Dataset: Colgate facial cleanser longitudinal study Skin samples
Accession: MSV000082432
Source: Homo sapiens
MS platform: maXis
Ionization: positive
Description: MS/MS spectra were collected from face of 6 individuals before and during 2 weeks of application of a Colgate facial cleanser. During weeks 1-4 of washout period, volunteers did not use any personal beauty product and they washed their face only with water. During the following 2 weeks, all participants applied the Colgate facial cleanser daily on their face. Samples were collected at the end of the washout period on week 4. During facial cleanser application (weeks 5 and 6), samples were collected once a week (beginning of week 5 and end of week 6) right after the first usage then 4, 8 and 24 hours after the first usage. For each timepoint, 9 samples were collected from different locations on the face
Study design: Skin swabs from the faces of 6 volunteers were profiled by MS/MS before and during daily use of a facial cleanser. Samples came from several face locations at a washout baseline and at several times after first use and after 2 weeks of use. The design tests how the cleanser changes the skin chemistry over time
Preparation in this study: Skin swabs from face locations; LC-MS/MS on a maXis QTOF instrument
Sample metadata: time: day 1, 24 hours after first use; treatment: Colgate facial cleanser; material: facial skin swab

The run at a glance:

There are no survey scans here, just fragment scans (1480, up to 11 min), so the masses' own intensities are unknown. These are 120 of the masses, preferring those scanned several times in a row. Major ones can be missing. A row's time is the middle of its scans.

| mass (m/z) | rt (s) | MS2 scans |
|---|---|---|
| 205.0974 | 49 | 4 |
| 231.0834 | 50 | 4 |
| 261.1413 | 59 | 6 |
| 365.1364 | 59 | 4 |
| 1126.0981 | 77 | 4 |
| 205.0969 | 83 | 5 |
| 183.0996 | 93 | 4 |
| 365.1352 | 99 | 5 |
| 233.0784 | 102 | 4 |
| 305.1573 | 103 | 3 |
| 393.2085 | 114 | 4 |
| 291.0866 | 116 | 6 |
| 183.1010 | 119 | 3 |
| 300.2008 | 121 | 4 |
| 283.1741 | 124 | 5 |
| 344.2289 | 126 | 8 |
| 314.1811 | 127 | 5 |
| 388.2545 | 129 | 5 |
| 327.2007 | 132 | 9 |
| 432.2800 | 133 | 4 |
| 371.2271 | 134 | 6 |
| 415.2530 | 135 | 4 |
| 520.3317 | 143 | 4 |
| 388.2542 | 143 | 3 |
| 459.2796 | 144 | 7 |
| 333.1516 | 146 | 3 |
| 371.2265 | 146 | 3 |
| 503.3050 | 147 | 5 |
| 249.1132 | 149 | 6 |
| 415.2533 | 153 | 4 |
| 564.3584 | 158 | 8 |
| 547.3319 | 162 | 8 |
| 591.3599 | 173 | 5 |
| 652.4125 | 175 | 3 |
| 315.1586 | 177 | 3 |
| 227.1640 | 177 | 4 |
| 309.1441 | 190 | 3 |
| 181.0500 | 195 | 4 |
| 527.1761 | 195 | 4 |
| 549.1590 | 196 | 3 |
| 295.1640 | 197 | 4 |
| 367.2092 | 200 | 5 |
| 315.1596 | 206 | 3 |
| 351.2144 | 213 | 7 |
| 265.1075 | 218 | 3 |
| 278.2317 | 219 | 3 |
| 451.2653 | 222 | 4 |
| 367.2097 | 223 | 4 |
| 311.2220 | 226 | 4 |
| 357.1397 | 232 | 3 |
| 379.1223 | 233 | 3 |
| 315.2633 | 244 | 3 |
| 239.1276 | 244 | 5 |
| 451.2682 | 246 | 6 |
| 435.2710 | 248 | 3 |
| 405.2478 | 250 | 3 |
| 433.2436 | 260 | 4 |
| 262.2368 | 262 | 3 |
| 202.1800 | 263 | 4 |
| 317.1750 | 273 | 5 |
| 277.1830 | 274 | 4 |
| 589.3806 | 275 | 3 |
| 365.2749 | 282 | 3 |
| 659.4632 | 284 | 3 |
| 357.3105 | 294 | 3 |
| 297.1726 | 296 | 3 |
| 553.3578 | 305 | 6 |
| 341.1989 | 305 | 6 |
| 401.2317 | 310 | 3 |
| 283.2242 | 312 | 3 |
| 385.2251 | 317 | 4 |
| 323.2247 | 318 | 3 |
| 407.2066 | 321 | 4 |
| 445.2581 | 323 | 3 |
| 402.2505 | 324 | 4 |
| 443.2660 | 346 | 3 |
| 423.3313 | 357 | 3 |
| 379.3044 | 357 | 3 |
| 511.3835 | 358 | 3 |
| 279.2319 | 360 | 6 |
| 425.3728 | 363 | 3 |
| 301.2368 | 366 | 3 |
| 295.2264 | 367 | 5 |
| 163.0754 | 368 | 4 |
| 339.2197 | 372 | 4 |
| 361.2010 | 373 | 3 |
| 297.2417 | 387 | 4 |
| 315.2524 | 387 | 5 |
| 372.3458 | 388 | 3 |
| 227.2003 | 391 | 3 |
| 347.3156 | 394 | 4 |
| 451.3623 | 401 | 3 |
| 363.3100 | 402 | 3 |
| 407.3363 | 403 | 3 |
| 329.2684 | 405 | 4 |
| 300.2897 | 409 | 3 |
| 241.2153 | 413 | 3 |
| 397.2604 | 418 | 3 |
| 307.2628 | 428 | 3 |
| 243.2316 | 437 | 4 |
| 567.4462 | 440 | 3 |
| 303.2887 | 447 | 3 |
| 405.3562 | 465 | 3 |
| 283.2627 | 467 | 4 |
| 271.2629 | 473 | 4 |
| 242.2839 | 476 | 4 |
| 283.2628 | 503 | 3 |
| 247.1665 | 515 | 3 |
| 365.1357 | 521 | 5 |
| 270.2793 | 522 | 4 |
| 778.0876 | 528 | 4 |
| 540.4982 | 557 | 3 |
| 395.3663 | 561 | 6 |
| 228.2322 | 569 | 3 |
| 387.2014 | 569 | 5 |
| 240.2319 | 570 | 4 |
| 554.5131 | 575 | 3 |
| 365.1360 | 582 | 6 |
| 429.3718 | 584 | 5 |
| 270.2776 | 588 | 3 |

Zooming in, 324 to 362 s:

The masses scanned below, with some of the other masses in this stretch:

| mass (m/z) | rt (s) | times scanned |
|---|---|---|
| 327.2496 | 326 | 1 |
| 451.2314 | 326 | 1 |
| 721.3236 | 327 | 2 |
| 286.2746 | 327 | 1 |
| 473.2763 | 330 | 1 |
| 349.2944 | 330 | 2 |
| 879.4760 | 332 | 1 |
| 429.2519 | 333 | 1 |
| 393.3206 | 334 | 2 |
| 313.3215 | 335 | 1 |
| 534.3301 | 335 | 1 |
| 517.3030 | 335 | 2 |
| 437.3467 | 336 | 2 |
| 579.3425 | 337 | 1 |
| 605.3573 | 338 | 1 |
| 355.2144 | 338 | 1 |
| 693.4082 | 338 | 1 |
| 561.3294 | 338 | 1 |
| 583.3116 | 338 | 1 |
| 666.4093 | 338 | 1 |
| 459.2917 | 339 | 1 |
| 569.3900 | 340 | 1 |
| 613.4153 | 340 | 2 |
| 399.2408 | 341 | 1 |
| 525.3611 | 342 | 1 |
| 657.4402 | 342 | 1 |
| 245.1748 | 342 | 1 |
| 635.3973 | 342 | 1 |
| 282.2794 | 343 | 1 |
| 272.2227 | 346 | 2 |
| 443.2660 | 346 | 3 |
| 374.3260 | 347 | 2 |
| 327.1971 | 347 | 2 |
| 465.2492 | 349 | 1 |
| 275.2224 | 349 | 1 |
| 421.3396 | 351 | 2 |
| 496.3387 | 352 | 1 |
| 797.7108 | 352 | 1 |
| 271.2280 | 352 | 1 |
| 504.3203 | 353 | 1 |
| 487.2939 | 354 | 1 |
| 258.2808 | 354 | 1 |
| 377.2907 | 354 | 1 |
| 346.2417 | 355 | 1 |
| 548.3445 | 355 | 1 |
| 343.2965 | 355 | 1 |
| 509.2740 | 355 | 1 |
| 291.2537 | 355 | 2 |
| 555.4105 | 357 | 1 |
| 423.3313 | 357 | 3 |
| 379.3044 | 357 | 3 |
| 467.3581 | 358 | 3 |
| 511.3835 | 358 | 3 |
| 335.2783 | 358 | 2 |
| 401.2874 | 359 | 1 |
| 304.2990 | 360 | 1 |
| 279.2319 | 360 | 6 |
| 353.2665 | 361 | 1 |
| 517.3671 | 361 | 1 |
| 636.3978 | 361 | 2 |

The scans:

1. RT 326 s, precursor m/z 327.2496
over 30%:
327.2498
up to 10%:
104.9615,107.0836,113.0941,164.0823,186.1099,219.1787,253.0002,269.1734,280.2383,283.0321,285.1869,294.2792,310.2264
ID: Ion formula probably C19H35O4+. A better scan would help confirm this.

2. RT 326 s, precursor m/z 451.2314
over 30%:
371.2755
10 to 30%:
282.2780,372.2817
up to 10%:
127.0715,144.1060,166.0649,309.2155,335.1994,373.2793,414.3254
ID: Tentatively CCCCCCCCCCCOCCOCCOCCOCCOS(=O)(=O)O or a related isomer (C19H40O8S, [M+Na]+). (p = 0.54) Class: Organic sulfuric acids and derivatives. This ion alone may not settle the call.

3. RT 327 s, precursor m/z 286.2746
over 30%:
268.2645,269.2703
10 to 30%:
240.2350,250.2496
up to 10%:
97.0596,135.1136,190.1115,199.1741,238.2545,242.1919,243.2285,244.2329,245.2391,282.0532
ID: The ion is C17H36NO2+. A better scan would help confirm this. (p = 0.95)

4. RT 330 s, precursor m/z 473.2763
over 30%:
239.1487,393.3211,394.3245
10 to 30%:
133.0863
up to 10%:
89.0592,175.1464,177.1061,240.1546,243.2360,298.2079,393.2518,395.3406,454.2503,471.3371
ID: Fragment formulas: 393.3211 C21H45O6+, 239.1487 C10H23O6+, 175.1464 C13H19+, 133.0863 C6H13O3+. Likely formula C21H44O9S ([M+H]+, ion C21H45O9S+). (p = 0.87). Class: Organic sulfuric acids and derivatives.
Candidates for C21H44O9S [M+H]+, with the chance of each: CCCCCCCCCCCOCCOCCOCCOCCOCCOS(=O)(=O)O (in silico) 0.20; other 0.80

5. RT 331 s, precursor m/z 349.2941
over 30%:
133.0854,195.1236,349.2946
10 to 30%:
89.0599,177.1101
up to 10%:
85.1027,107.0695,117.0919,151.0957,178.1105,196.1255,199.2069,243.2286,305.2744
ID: Fragment formulas: 199.2069 C13H27O+, 195.1236 C8H19O5+, 151.0957 C6H15O4+, 117.0919 C6H13O2+, 107.0695 C4H11O3+. Likely formula C19H40O5 ([M+H]+, ion C19H41O5+). (p = 0.92). Class: Organooxygen compounds.
Candidates for C19H40O5 [M+H]+, with the chance of each: 2-[2-[2-(2-undecoxyethoxy)ethoxy]ethoxy]ethanol, CCCCCCCCCCCOCCOCCOCCOCCO 0.07; 2-[2-[2-(2-undecan-2-yloxyethoxy)ethoxy]ethoxy]ethanol, CCCCCCCCCC(C)OCCOCCOCCOCCO 0.06; other 0.87

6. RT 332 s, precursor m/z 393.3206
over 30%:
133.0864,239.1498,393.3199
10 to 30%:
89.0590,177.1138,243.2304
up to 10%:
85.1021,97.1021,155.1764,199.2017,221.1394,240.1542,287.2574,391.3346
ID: Fragment formulas: 243.2304 C15H31O2+, 239.1498 C10H23O6+. Likely formula C21H44O6 ([M+H]+, ion C21H45O6+). (p = 0.84). Class: Organooxygen compounds.
Candidates for C21H44O6 [M+H]+, with the chance of each: 2-[2-[2-[2-(2-undecoxyethoxy)ethoxy]ethoxy]ethoxy]ethanol, CCCCCCCCCCCOCCOCCOCCOCCOCCO 0.38; CCCCCCCC(C)CCOCCOCCOCCOCCOCCO 0.08; CCCCCCCCC(C)COCCOCCOCCOCCOCCO 0.05; CCCCCCC(C)CCCOCCOCCOCCOCCOCCO 0.04; CCCC(C)CCCCCCOCCOCCOCCOCCOCCO 0.03; other 0.42

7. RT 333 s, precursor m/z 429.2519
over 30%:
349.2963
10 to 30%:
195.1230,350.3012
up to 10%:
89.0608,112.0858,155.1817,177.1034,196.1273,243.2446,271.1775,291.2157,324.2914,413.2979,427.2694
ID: Ion formula probably C19H41O8S+. This ion alone may not settle the call. (p = 0.71)

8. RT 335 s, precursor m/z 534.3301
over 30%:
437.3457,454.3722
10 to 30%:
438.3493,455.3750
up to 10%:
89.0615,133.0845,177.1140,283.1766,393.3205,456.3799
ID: Fragments: 437.3457 C23H49O7+, 393.3205 C21H45O6+, 133.0845 C6H13O3+. Likely formula C23H48O10S ([M+NH4]+, ion C23H52NO10S+).

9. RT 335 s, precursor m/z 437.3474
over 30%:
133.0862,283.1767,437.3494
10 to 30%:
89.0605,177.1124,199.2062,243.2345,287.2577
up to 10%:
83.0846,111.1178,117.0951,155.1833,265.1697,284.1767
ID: Assigned ions: 287.2577 C17H35O3+, 283.1767 C12H27O7+, 199.2062 C13H27O+, 177.1124 C8H17O4+, 133.0862 C6H13O3+, 89.0605 C4H9O2+. Likely formula C23H48O7 ([M+H]+, ion C23H49O7+). (p = 0.91). Class: Organooxygen compounds.
Candidates for C23H48O7 [M+H]+, with the chance of each: CCCCCCCCCCCOCCOCCOCCOCCOCCOCCO 0.40; other 0.60

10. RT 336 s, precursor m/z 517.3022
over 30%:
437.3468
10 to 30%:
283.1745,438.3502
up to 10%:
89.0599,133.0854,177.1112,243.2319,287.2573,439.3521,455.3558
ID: Elutes with scan 8, and the two masses fit one molecule, C23H48O10S, as [M+NH4]+ there and [M+H]+ here. So this ion is probably C23H49O10S+.
Candidates for C23H48O10S [M+H]+, with the chance of each: CCCCCCCCCCCOCCOCCOCCOCCOCCOCCOS(=O)(=O)O (in silico) 0.18; other 0.82

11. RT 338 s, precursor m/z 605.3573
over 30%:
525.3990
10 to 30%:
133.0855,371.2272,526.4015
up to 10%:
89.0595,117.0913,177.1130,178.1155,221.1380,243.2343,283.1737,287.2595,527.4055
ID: Fragment formulas: 525.3990 C27H57O9+, 371.2272 C16H35O9+, 177.1130 C8H17O4+, 133.0855 C6H13O3+. Likely formula C27H56O12S ([M+H]+, ion C27H57O12S+). (p = 0.96). Class: Organic sulfuric acids and derivatives.
Candidates for C27H56O12S [M+H]+, with the chance of each: CCCCCCCCCCCOCCOCCOCCOCCOCCOCCOCCOCCOS(=O)(=O)O (in silico) 0.22; other 0.78

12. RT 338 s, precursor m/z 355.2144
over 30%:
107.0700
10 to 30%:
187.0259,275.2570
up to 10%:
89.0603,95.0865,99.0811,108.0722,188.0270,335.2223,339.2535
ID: Assigned product ions: 187.0259 C4H11O6S+, 107.0700 C4H11O3+. Likely 2-(2-dodecoxyethoxy)ethyl hydrogen sulfate, CCCCCCCCCCCCOCCOCCOS(=O)(=O)O or a close isomer (C16H34O6S, [M+H]+). (p = 0.74) Class: Organic sulfuric acids and derivatives.

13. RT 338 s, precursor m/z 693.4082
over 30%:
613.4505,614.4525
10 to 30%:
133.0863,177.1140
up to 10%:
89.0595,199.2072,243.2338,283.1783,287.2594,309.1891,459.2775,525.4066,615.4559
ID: Fragments: 613.4505 C31H65O11+, 287.2594 C17H35O3+, 133.0863 C6H13O3+. Ion formula probably C31H65O14S+. (p = 0.61).
Candidates for C31H64O14S [M+H]+, with the chance of each: CCCCCCCCCCCOCCOCCOCCOCCOCCOCCOCCOCCOCCOCCOS(=O)(=O)O (in silico) 0.17; other 0.83

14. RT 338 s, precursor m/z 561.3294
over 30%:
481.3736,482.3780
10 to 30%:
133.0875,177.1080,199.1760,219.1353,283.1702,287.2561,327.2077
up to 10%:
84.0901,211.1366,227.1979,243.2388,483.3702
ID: Tentatively CCCCCCCCCCCOCCOCCOCCOCCOCCOCCOCCOS(=O)(=O)O or a related isomer (C25H52O11S, [M+H]+). (p = 0.69) Class: Organic sulfuric acids and derivatives. A better scan would help confirm this.

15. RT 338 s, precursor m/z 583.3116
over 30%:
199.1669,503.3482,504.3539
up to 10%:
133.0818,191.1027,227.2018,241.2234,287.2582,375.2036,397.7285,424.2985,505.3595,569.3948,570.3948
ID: Comes out with scan 14, and together they fit one molecule, C25H52O11S, as [M+H]+ there and [M+Na]+ here. The ion is then C25H52NaO11S+.

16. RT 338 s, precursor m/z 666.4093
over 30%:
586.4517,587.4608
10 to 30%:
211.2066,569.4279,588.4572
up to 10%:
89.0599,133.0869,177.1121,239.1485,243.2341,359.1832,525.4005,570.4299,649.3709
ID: Fragments: 569.4279 C29H61O10+, 525.4005 C27H57O9+, 211.2066 C14H27O+, 133.0869 C6H13O3+. Ion formula probably C29H64NO13S+.

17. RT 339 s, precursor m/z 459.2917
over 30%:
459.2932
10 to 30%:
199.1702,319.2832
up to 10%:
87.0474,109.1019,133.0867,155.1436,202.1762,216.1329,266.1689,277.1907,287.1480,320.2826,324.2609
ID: Peaks explained: 319.2832 C18H39O4+, 199.1702 C12H23O2+. Ion formula probably C22H44NaO8+. (p = 0.52)

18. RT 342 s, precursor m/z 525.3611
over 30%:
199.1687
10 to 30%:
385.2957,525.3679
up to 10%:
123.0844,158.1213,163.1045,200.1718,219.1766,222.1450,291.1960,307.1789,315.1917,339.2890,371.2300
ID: Likely formula C26H52O10 ([M+H]+, ion C26H53O10+). (p = 0.92). Class: Fatty Acyls. A better scan would help confirm this.
Candidates for C26H52O10 [M+H]+, with the chance of each: CCCCCCCCCC(=O)OCCOCCOCCOCCOCCOCCOCCOCCO 0.42; other 0.58

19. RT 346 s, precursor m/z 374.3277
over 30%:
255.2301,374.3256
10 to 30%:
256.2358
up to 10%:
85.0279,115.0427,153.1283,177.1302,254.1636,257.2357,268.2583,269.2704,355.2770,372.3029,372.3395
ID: Tentatively bis(2-hydroxyethyl)-methyl-(2-tetradecanoyloxyethyl)azanium, CCCCCCCCCCCCCC(=O)OCC[N+](C)(CCO)CCO or a related isomer (C21H44NO4, [M]+). (p = 0.58)

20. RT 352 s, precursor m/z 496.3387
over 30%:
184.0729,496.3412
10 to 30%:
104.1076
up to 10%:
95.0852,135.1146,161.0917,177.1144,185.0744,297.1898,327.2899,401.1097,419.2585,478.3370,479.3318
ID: Peaks explained: 419.2585 C21H40O6P+, 327.2899 C20H39O3+, 184.0729 C5H15NO4P+, 104.1076 C5H14NO+, 95.0852 C7H11+. Fragments are those of a lysophosphatidylcholine. Mass fits LPC 16:0, C24H50NO7P, as [M+H]+.

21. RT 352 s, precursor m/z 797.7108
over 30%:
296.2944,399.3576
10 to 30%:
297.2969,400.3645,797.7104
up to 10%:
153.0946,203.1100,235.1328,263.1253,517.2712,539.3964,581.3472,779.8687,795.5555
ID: The ion is C46H93N4O6+. (p = 0.93)

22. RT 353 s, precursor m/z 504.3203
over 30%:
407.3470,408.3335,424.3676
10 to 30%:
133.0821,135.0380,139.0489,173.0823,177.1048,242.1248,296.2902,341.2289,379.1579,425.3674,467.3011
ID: Ion formula probably C22H50NO9S+. A better scan would help confirm this.

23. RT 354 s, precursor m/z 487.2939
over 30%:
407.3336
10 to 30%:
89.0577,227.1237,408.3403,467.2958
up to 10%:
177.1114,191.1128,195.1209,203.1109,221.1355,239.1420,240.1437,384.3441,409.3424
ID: Tentatively C12-alkyl-5-ethoxy-sulfate, CCCCCCCCCCCCOCCOCCOCCOCCOCCOS(=O)(=O)O or a related isomer (C22H46O9S, [M+H]+). (p = 0.69) Class: Organic sulfuric acids and derivatives. A better scan would help confirm this.

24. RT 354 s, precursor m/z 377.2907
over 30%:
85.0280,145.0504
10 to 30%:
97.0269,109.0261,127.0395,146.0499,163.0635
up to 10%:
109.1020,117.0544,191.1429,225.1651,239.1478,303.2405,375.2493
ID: Likely formula C20H40O6 ([M+H]+, ion C20H41O6+). A better scan would help confirm this. (p = 0.70).
Candidates for C20H40O6 [M+H]+, with the chance of each: 2-(hydroxymethyl)-6-tetradecoxyoxane-3,4,5-triol, CCCCCCCCCCCCCCOC1OC(CO)C(O)C(O)C1O 0.24; 2-(hydroxymethyl)-6-tetradecan-2-yloxyoxane-3,4,5-triol, CCCCCCCCCCCCC(C)OC1OC(CO)C(O)C(O)C1O 0.03; other 0.73

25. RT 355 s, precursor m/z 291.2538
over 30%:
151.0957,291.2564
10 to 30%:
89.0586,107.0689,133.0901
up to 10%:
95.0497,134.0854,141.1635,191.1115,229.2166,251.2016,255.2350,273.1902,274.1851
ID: Assigned product ions: 229.2166 C14H29O2+, 151.0957 C6H15O4+, 141.1635 C10H21+, 107.0689 C4H11O3+, 95.0497 C6H7O+. Likely formula C16H34O4 ([M+H]+, ion C16H35O4+). (p = 0.93). Class: Organooxygen compounds.
Candidates for C16H34O4 [M+H]+, with the chance of each: 2-[2-(2-decoxyethoxy)ethoxy]ethanol, CCCCCCCCCCOCCOCCOCCO 0.48; 2-[2-(2-decan-2-yloxyethoxy)ethoxy]ethanol, CCCCCCCCC(C)OCCOCCOCCO 0.14; 2-[2-(2-decan-3-yloxyethoxy)ethoxy]ethanol, CCCCCCCC(CC)OCCOCCOCCO 0.05; other 0.33

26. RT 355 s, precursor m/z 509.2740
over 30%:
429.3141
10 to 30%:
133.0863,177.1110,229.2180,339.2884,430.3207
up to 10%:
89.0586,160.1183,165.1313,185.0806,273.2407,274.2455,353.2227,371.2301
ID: Appears at about the same time as scan 23, and the two masses fit one molecule, C22H46O9S, as [M+H]+ there and [M+Na]+ here. The ion is then C22H46NaO9S+.

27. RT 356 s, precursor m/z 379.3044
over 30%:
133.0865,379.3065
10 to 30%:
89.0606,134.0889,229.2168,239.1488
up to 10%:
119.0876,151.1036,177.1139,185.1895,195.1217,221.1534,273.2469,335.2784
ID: Assigned product ions: 229.2168 C14H29O2+, 133.0865 C6H13O3+, 89.0606 C4H9O2+. Likely formula C20H42O6 ([M+H]+, ion C20H43O6+). (p = 0.93). Class: Organooxygen compounds.
Candidates for C20H42O6 [M+H]+, with the chance of each: 2-[2-[2-[2-(2-decoxyethoxy)ethoxy]ethoxy]ethoxy]ethanol, CCCCCCCCCCOCCOCCOCCOCCOCCO 0.52; CCCCCCC(C)CCOCCOCCOCCOCCOCCO 0.04; other 0.44

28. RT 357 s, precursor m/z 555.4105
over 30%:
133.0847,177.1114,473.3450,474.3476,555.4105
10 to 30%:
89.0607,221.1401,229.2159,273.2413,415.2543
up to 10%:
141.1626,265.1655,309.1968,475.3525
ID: Peaks explained: 473.3450 C26H49O7+, 177.1114 C8H17O4+, 133.0847 C6H13O3+. Likely formula C28H58O10 ([M+H]+, ion C28H59O10+). (p = 0.92).
Candidates for C28H58O10 [M+H]+, with the chance of each: CCCCCCCCCCOCCOCCOCCOCCOCCOCCOCCOCCOCCO 0.36; CCCCCCCCCCC(O)COCCOCCOCCOCCOCCOCCOCCOCCO 0.06; CC(C)CCCCCCCOCCOCCOCCOCCOCCOCCOCCOCCOCCO 0.03; CCCCCCC(CCC)OCCOCCOCCOCCOCCOCCOCCOCCOCCO 0.03; other 0.52

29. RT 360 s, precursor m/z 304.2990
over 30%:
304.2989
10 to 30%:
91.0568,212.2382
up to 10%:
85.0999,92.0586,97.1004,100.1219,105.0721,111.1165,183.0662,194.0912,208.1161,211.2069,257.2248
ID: Peaks explained: 212.2382 C14H30N+, 97.1004 C7H13+, 85.0999 C6H13+. The ion is C21H38N+.

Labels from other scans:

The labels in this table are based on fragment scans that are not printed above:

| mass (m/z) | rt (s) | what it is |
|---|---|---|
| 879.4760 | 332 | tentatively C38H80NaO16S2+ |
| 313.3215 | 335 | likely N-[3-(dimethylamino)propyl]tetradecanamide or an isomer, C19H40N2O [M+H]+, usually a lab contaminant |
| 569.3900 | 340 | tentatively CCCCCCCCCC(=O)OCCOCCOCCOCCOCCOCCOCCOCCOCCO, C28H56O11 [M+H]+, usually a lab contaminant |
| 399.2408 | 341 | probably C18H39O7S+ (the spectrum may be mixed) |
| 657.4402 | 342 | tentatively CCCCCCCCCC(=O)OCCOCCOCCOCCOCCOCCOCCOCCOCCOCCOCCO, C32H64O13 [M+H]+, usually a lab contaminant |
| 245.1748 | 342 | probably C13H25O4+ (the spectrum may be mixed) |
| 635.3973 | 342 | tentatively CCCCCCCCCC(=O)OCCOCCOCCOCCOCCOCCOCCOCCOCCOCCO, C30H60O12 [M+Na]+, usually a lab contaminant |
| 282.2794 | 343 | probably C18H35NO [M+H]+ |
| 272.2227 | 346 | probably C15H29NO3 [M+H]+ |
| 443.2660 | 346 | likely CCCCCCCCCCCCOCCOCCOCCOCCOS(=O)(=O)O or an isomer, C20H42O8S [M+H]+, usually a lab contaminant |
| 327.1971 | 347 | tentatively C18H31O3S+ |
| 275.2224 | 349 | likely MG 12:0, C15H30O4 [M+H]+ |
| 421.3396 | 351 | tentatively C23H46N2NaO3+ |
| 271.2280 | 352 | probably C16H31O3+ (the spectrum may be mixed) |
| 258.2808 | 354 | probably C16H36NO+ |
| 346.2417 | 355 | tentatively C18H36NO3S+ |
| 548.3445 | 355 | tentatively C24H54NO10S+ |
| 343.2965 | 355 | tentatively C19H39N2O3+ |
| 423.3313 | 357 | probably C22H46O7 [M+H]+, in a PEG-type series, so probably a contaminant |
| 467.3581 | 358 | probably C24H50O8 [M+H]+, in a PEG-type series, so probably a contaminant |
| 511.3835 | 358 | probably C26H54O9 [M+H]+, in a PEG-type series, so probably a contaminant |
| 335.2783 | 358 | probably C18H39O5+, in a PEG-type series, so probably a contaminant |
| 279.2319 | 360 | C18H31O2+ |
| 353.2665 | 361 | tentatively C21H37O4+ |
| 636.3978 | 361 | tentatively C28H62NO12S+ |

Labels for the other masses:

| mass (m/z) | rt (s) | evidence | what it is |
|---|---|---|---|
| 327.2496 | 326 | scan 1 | tentatively C19H35O4+ |
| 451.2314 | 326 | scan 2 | tentatively CCCCCCCCCCCOCCOCCOCCOCCOS(=O)(=O)O or an isomer, C19H40O8S [M+Na]+, usually a lab contaminant |
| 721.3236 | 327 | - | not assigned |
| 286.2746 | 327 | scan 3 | probably C17H36NO2+ |
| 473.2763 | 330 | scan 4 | probably C21H44O9S [M+H]+, in a PEG-type series, so probably a contaminant |
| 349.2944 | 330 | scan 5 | probably C19H40O5 [M+H]+, in a PEG-type series, so probably a contaminant |
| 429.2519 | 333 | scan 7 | tentatively C19H41O8S+, in a PEG-type series, so probably a contaminant |
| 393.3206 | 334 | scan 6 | probably C21H44O6 [M+H]+, in a PEG-type series, so probably a contaminant |
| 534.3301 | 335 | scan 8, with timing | probably [M+NH4]+ of the molecule that gives 517.3030 (C23H48O10S), in a PEG-type series, so probably a contaminant |
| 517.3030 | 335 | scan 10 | probably C23H48O10S [M+H]+, in a PEG-type series, so probably a contaminant |
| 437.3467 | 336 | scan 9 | probably C23H48O7 [M+H]+, in a PEG-type series, so probably a contaminant |
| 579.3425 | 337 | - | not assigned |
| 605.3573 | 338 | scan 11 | probably C27H56O12S [M+H]+, in a PEG-type series, so probably a contaminant |
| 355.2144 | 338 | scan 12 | likely 2-(2-dodecoxyethoxy)ethyl hydrogen sulfate or an isomer, C16H34O6S [M+H]+, usually a lab contaminant |
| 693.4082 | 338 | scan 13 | tentatively C31H65O14S+ |
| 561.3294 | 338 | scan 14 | tentatively CCCCCCCCCCCOCCOCCOCCOCCOCCOCCOCCOS(=O)(=O)O or an isomer, C25H52O11S [M+H]+, usually a lab contaminant |
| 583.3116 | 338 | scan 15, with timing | probably [M+Na]+ of the molecule that gives 561.3294 (tentatively CCCCCCCCCCCOCCOCCOCCOCCOCCOCCOCCOS(=O)(=O)O or an isomer), usually a lab contaminant |
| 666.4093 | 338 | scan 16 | tentatively C29H64NO13S+ |
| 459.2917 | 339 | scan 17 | tentatively C22H44NaO8+ |
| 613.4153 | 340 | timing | probably [M+H]+ of the molecule that gives 635.3973 (C30H60O12), usually a lab contaminant |
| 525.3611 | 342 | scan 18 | probably C26H52O10 [M+H]+, in a PEG-type series, so probably a contaminant |
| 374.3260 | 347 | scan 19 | tentatively bis(2-hydroxyethyl)-methyl-(2-tetradecanoyloxyethyl)azanium or an isomer, C21H44NO4 [M]+, usually a lab contaminant |
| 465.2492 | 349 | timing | probably [M+Na]+ of the molecule that gives 443.2660 (likely CCCCCCCCCCCCOCCOCCOCCOCCOS(=O)(=O)O or an isomer), usually a lab contaminant |
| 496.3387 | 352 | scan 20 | LPC 16:0, C24H50NO7P [M+H]+ |
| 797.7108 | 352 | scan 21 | C46H93N4O6+ |
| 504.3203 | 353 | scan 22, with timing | probably [M+NH4]+ of the molecule that gives 487.2939 (tentatively C12-alkyl-5-ethoxy-sulfate or an isomer), usually a lab contaminant |
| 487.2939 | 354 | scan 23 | tentatively C12-alkyl-5-ethoxy-sulfate or an isomer, C22H46O9S [M+H]+, usually a lab contaminant |
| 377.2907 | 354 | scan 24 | probably C20H40O6 [M+H]+ |
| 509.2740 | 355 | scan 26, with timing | probably [M+Na]+ of the molecule that gives 487.2939 (tentatively C12-alkyl-5-ethoxy-sulfate or an isomer), usually a lab contaminant |
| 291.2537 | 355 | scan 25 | probably C16H34O4 [M+H]+, in a PEG-type series, so probably a contaminant |
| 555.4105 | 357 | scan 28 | probably C28H58O10 [M+H]+, in a PEG-type series, so probably a contaminant |
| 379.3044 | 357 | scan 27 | probably C20H42O6 [M+H]+, in a PEG-type series, so probably a contaminant |
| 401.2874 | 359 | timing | probably [M+Na]+ of the molecule that gives 379.3044 (C20H42O6), in a PEG-type series, so probably a contaminant |
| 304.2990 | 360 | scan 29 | probably C21H38N+ |
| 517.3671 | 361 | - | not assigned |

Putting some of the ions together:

- At 335 s, 2 masses probably come from one molecule, C23H48O10S, in a PEG-type series, so probably a contaminant: 517.3030 [M+H]+ and 534.3301 [M+NH4]+.
- At 338 s, 2 masses probably come from one molecule, tentatively CCCCCCCCCCCOCCOCCOCCOCCOCCOCCOCCOS(=O)(=O)O or an isomer (C25H52O11S), usually a lab contaminant: 561.3294 [M+H]+ and 583.3116 [M+Na]+.
- At 342 s, 2 masses probably come from one molecule, tentatively CCCCCCCCCC(=O)OCCOCCOCCOCCOCCOCCOCCOCCOCCOCCO (C30H60O12), usually a lab contaminant: 635.3973 [M+Na]+ and 613.4153 [M+H]+.
- At 346 s, 2 masses probably come from one molecule, likely CCCCCCCCCCCCOCCOCCOCCOCCOS(=O)(=O)O or an isomer (C20H42O8S), usually a lab contaminant: 443.2660 [M+H]+ and 465.2492 [M+Na]+.
- At 354 s, 3 masses probably come from one molecule, tentatively C12-alkyl-5-ethoxy-sulfate or an isomer (C22H46O9S), usually a lab contaminant: 487.2939 [M+H]+, 509.2740 [M+Na]+ and 504.3203 [M+NH4]+.
- At 357 s, 2 masses probably come from one molecule, C20H42O6, in a PEG-type series, so probably a contaminant: 379.3044 [M+H]+ and 401.2874 [M+Na]+.